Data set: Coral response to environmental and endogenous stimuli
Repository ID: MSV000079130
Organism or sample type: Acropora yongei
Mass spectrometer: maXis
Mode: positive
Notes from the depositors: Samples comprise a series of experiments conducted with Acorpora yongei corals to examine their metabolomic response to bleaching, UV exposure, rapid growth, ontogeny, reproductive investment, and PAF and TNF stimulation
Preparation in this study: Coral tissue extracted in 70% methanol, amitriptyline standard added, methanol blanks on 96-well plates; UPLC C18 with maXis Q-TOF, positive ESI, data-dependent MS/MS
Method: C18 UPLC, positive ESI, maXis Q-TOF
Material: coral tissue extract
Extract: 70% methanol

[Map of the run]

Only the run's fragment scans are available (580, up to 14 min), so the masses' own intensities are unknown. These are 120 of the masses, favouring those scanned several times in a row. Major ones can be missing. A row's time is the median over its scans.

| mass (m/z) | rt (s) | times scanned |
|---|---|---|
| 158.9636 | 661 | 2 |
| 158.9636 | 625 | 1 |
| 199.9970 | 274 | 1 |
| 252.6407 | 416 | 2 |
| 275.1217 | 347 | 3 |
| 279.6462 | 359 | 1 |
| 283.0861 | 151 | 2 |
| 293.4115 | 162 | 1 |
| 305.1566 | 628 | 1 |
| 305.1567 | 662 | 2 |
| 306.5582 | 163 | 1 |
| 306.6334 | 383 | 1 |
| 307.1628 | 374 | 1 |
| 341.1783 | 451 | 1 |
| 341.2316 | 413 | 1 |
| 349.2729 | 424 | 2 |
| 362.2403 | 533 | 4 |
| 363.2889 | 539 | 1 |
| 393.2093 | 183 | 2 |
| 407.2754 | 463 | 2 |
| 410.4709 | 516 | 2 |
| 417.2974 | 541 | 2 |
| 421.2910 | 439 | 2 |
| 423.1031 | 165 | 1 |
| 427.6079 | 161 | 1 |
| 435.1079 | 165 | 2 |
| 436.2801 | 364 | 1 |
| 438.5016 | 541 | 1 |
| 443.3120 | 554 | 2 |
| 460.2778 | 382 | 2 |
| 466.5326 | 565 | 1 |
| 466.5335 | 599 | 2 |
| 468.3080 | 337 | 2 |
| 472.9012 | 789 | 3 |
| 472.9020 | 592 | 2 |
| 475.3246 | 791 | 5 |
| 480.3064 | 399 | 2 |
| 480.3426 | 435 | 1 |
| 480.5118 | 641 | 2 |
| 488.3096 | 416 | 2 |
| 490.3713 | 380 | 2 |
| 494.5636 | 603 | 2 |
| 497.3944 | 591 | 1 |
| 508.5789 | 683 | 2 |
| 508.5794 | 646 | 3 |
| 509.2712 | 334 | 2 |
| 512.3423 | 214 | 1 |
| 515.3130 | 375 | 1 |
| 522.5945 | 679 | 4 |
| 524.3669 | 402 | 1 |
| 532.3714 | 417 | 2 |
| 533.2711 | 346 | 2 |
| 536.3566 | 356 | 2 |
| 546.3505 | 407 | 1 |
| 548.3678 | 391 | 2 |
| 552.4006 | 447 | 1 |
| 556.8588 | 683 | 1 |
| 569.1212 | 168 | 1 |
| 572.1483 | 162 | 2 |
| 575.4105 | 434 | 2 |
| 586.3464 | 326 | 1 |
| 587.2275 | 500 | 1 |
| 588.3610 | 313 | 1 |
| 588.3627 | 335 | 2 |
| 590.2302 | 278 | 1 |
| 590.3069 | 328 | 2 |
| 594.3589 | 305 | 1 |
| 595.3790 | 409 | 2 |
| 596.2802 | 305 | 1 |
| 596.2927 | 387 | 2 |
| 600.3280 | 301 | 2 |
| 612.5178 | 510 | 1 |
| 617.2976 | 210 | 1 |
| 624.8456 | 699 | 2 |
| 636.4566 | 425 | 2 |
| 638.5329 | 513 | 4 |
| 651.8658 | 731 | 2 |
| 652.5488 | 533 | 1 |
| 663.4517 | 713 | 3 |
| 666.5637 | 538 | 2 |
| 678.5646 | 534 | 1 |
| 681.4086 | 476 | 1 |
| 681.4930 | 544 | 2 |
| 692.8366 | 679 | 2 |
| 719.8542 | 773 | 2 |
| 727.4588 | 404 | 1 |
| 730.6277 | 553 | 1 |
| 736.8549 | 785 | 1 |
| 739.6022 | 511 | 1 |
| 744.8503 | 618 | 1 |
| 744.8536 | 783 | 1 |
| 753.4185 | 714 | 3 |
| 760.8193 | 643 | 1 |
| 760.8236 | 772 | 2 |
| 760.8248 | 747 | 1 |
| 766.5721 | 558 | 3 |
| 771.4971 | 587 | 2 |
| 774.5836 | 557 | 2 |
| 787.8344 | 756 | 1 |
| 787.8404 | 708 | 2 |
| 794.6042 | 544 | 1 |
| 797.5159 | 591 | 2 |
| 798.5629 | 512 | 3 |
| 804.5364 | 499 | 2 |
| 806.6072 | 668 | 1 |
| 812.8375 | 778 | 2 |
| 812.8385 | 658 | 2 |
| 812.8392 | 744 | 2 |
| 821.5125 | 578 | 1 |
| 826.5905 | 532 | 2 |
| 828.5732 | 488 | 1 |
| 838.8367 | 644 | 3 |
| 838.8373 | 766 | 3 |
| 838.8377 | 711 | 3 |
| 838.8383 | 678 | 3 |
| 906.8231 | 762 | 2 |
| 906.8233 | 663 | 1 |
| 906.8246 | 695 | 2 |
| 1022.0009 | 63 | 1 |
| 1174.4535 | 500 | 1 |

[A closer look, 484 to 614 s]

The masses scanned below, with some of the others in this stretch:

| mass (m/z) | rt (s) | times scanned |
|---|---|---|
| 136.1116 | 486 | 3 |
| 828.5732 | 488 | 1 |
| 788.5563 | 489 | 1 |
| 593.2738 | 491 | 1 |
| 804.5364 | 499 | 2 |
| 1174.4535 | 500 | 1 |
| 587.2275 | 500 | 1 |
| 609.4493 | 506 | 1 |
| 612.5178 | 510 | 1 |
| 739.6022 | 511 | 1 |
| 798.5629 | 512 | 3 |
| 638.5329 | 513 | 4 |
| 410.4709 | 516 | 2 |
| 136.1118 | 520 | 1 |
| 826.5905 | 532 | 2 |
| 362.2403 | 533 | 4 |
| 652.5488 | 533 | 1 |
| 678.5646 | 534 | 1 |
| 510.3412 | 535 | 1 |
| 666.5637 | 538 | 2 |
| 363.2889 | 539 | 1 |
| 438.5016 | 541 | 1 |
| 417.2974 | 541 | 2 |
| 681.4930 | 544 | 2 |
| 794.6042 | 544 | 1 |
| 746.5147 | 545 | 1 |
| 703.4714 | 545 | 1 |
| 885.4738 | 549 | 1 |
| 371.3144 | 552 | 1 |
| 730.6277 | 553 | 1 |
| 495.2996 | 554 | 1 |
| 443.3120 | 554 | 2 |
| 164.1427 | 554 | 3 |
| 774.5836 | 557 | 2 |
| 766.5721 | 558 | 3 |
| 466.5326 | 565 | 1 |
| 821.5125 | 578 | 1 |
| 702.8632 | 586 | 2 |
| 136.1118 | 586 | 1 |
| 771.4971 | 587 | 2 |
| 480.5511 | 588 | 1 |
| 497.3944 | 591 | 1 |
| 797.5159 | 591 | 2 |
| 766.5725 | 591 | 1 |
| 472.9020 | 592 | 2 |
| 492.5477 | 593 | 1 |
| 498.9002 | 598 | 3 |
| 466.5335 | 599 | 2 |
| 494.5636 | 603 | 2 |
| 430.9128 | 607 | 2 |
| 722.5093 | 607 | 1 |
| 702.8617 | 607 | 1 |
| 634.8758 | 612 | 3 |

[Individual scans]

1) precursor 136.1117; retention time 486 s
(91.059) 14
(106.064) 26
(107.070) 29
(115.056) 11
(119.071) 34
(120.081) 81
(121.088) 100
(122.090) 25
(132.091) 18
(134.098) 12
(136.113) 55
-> Ion formula C9H14N+; adduct and structure open.
Fragment ions: 106.064: C7H8N+; 120.081: C8H10N+; 136.113: C9H14N+ precursor

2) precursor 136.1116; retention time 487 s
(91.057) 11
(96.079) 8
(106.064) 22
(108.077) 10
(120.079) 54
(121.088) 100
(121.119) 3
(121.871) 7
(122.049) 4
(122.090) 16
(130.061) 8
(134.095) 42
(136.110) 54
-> Ion formula C9H14N+; adduct and structure open. Class: Pyridines and derivatives.
Fragment ions: 106.064: C7H8N+; 120.079: C8H10N+; 136.110: C9H14N+ precursor

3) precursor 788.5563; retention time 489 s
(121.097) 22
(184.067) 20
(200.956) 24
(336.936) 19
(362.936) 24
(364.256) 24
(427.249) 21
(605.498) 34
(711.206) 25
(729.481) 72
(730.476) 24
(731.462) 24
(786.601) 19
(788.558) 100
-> Tentative composition C44H80NNaO7P+. Another ion of the same compound would help confirm this.

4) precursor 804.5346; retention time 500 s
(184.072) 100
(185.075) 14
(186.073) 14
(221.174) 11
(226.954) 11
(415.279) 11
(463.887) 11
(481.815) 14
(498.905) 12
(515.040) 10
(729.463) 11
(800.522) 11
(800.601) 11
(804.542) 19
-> Tentative composition C42H79NO11P+.
Fragment ions: 184.072: C5H15NO4P+; 221.174: C11H25O4+; 729.463: C39H70O10P+; 804.542: C42H79NO11P+ precursor

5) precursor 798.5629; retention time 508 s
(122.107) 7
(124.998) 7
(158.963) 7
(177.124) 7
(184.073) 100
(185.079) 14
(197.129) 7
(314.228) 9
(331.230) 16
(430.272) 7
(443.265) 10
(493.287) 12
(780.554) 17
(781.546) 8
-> Ion C44H81NO9P+, likely [M+H]+ of C44H80NO9P; structure open. Class: Glycerophospholipids.
Fragment ions: 184.073: C5H15NO4P+; 197.129: C8H22O3P+; 493.287: C24H46O8P+; 780.554: C44H79NO8P+; 781.546: C44H78O9P+

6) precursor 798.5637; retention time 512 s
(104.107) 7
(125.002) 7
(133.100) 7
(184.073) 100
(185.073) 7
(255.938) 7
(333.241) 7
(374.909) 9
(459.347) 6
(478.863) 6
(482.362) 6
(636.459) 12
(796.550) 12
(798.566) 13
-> Probably PC 36:4;O, C44H80NO9P, as [M+H]+.
Fragment ions: 104.107: C5H14NO+; 133.100: C10H13+; 184.073: C5H15NO4P+; 333.241: C21H33O3+; 459.347: C29H47O4+; 482.362: C24H53NO6P+; 636.459: C33H67NO8P+; 798.566: C44H81NO9P+ precursor

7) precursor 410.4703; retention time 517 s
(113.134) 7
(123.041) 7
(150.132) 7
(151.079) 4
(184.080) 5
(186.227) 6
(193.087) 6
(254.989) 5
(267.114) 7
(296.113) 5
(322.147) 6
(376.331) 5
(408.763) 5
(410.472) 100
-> Tentative composition C28H60N+. A better scan would help confirm this.

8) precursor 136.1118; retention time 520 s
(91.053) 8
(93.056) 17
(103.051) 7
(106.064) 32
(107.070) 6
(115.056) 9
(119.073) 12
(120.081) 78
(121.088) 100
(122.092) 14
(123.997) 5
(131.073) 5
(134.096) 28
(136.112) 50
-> Ion formula C9H14N+; adduct and structure open. Class: Pyridines and derivatives.
Fragment ions: 91.053: C7H7+; 106.064: C7H8N+; 120.081: C8H10N+; 136.112: C9H14N+ precursor

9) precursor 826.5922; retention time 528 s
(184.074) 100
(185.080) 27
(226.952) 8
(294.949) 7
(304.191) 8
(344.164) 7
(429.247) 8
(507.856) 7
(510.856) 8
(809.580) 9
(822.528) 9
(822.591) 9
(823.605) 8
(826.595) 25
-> Tentative composition C46H85NO9P+.
Fragment ions: 304.191: C18H26NO3+

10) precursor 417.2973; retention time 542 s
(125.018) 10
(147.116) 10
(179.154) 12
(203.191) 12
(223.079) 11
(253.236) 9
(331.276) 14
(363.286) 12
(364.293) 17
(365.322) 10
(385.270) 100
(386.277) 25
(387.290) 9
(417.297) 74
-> Ion C24H42NaO4+, likely [M+Na]+ of C24H42O4; structure open. A better scan would help confirm this.
Fragment ions: 147.116: C11H15+; 385.270: C23H38NaO3+; 387.290: C23H40NaO3+; 417.297: C24H42NaO4+ precursor

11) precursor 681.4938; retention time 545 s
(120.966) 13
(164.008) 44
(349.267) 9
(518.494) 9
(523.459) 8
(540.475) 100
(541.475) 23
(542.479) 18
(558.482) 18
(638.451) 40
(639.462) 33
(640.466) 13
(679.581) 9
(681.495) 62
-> Tentatively the lipid PE-Cer 34:2;O2 (C36H71N2O6P, [M+Na]+).
Fragment ions: 164.008: C2H8NNaO4P+; 540.475: C34H63NNaO2+; 638.451: C34H66NNaO6P+; 681.495: C36H71N2NaO6P+ precursor

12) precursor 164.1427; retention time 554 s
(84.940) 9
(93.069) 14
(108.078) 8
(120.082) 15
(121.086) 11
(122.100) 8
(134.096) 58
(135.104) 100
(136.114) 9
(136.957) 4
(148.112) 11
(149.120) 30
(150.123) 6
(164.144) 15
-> Ion C11H18N+, likely [M+H]+ of C11H17N; structure open.
Fragment ions: 93.069: C7H9+; 120.082: C8H10N+; 134.096: C9H12N+; 136.114: C9H14N+; 148.112: C10H14N+; 164.144: C11H18N+ precursor

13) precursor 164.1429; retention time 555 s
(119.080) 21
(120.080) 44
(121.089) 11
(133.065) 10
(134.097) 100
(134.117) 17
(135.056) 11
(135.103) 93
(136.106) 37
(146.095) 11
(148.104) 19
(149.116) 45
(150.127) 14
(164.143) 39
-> Ion C11H18N+, likely [M+H]+ of C11H17N; structure open. Class: Pyridines and derivatives. A better scan would help confirm this.
Fragment ions: 120.080: C8H10N+; 134.097: C9H12N+; 150.127: C10H16N+; 164.143: C11H18N+ precursor

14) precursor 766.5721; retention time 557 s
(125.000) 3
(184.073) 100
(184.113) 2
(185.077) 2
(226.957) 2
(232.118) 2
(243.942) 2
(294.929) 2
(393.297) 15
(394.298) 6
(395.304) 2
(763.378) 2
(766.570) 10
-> Tentative composition C44H81NO7P+. A better scan would help confirm this.
Fragment ions: 184.073: C5H15NO4P+; 393.297: C24H41O4+; 766.570: C44H81NO7P+ precursor

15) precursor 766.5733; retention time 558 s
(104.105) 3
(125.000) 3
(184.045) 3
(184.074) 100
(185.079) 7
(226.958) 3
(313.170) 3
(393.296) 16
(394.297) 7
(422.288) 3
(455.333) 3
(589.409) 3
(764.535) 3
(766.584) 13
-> Ion formula C44H81NO7P+; adduct and structure open. Class: Glycerophospholipids.

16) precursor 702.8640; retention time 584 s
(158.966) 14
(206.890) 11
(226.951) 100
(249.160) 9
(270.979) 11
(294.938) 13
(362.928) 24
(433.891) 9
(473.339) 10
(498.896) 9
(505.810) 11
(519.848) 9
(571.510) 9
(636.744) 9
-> Reads as salt cluster ion. A better scan would help confirm this.

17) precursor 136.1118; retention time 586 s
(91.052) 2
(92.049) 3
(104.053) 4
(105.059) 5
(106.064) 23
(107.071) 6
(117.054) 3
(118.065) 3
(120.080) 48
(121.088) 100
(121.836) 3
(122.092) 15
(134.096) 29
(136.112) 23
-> Ion formula C9H14N+; adduct and structure open. Class: Pyridines and derivatives.
Fragment ions: 106.064: C7H8N+; 120.080: C8H10N+; 136.112: C9H14N+ precursor

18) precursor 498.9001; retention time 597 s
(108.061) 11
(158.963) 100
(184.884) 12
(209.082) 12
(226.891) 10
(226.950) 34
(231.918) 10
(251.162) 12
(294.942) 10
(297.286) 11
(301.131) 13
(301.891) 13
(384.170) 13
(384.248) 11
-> Reads as salt cluster ion. A better scan would help confirm this.

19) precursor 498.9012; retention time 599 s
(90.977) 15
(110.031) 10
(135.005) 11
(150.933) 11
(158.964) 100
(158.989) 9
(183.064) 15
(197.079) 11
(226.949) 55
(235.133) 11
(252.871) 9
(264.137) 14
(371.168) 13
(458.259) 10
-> Reads as salt cluster ion. A better scan would help confirm this.

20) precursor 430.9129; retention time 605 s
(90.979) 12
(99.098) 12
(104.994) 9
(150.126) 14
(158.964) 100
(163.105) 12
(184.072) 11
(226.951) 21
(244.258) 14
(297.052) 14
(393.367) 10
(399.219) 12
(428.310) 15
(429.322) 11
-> Reads as salt cluster ion. A better scan would help confirm this.

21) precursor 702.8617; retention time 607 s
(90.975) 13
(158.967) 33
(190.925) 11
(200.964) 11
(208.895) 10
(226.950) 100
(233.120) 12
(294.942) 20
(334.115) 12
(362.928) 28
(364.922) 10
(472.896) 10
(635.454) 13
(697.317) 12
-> Reads as salt cluster ion. A better scan would help confirm this.

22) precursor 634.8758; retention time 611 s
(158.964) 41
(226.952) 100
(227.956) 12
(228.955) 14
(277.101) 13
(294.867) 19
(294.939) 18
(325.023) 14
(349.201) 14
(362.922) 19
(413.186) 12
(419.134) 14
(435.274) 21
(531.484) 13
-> Reads as salt cluster ion. A better scan would help confirm this.

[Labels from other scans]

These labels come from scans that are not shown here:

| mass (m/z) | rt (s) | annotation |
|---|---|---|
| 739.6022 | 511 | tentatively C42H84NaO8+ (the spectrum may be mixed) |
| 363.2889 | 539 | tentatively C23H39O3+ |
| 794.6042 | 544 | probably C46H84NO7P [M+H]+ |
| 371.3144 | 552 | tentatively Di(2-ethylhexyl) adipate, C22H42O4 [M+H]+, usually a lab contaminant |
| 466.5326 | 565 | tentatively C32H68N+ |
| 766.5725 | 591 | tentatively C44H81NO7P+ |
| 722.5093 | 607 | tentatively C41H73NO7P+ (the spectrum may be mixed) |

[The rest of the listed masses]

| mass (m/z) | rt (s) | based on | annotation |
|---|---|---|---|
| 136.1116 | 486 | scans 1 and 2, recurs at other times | C9H14N+ (perhaps background, or a peak's tail) |
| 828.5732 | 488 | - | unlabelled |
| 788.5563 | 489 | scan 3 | tentatively C44H80NNaO7P+ |
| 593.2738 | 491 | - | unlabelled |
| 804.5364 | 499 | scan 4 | tentatively C42H79NO11P+ |
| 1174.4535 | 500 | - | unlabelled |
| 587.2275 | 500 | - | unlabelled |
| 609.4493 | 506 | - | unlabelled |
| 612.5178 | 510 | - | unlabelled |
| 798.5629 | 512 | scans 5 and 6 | likely PC 36:4;O, C44H80NO9P [M+H]+ |
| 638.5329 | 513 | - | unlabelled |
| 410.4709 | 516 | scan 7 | tentatively C28H60N+ |
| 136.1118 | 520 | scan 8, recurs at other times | C9H14N+ (perhaps background, or a peak's tail) |
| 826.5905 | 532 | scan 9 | tentatively C46H85NO9P+ |
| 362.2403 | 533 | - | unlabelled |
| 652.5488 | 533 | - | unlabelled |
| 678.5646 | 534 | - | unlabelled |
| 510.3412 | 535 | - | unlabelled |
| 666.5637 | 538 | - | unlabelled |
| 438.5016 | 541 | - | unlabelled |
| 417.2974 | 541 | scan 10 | probably C24H42O4 [M+Na]+ |
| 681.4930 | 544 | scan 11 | tentatively PE-Cer 34:2;O2, C36H71N2O6P [M+Na]+ |
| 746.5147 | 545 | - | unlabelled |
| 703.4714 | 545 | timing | probably [M+2Na-H]+ of the molecule that gives 681.4930 (tentatively PE-Cer 34:2;O2) |
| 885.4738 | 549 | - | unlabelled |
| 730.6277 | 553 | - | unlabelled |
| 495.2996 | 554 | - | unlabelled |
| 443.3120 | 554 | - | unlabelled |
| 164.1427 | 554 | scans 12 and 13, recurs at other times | probably C11H17N [M+H]+ (perhaps background, or a peak's tail) |
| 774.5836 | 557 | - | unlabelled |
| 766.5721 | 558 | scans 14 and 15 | tentatively C44H81NO7P+ |
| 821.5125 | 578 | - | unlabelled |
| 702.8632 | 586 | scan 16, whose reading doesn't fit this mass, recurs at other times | unlabelled (perhaps background, or a peak's tail) |
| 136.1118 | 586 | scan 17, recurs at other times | C9H14N+ (perhaps background, or a peak's tail) |
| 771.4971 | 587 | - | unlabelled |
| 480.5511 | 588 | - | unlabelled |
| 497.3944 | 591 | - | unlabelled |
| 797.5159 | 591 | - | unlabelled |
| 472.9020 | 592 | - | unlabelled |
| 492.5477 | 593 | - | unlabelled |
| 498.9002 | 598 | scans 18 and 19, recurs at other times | probably a salt cluster ion (perhaps background, or a peak's tail) |
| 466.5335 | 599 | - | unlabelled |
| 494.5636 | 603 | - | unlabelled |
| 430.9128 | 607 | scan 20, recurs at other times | probably a salt cluster ion (perhaps background, or a peak's tail) |
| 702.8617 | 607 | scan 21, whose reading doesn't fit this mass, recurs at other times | unlabelled (perhaps background, or a peak's tail) |
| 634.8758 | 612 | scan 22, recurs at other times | probably a salt cluster ion (perhaps background, or a peak's tail) |

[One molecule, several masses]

- At 544 s, 2 masses probably come from one molecule, tentatively PE-Cer 34:2;O2 (C36H71N2O6P): 681.4930 [M+Na]+ and 703.4714 [M+2Na-H]+.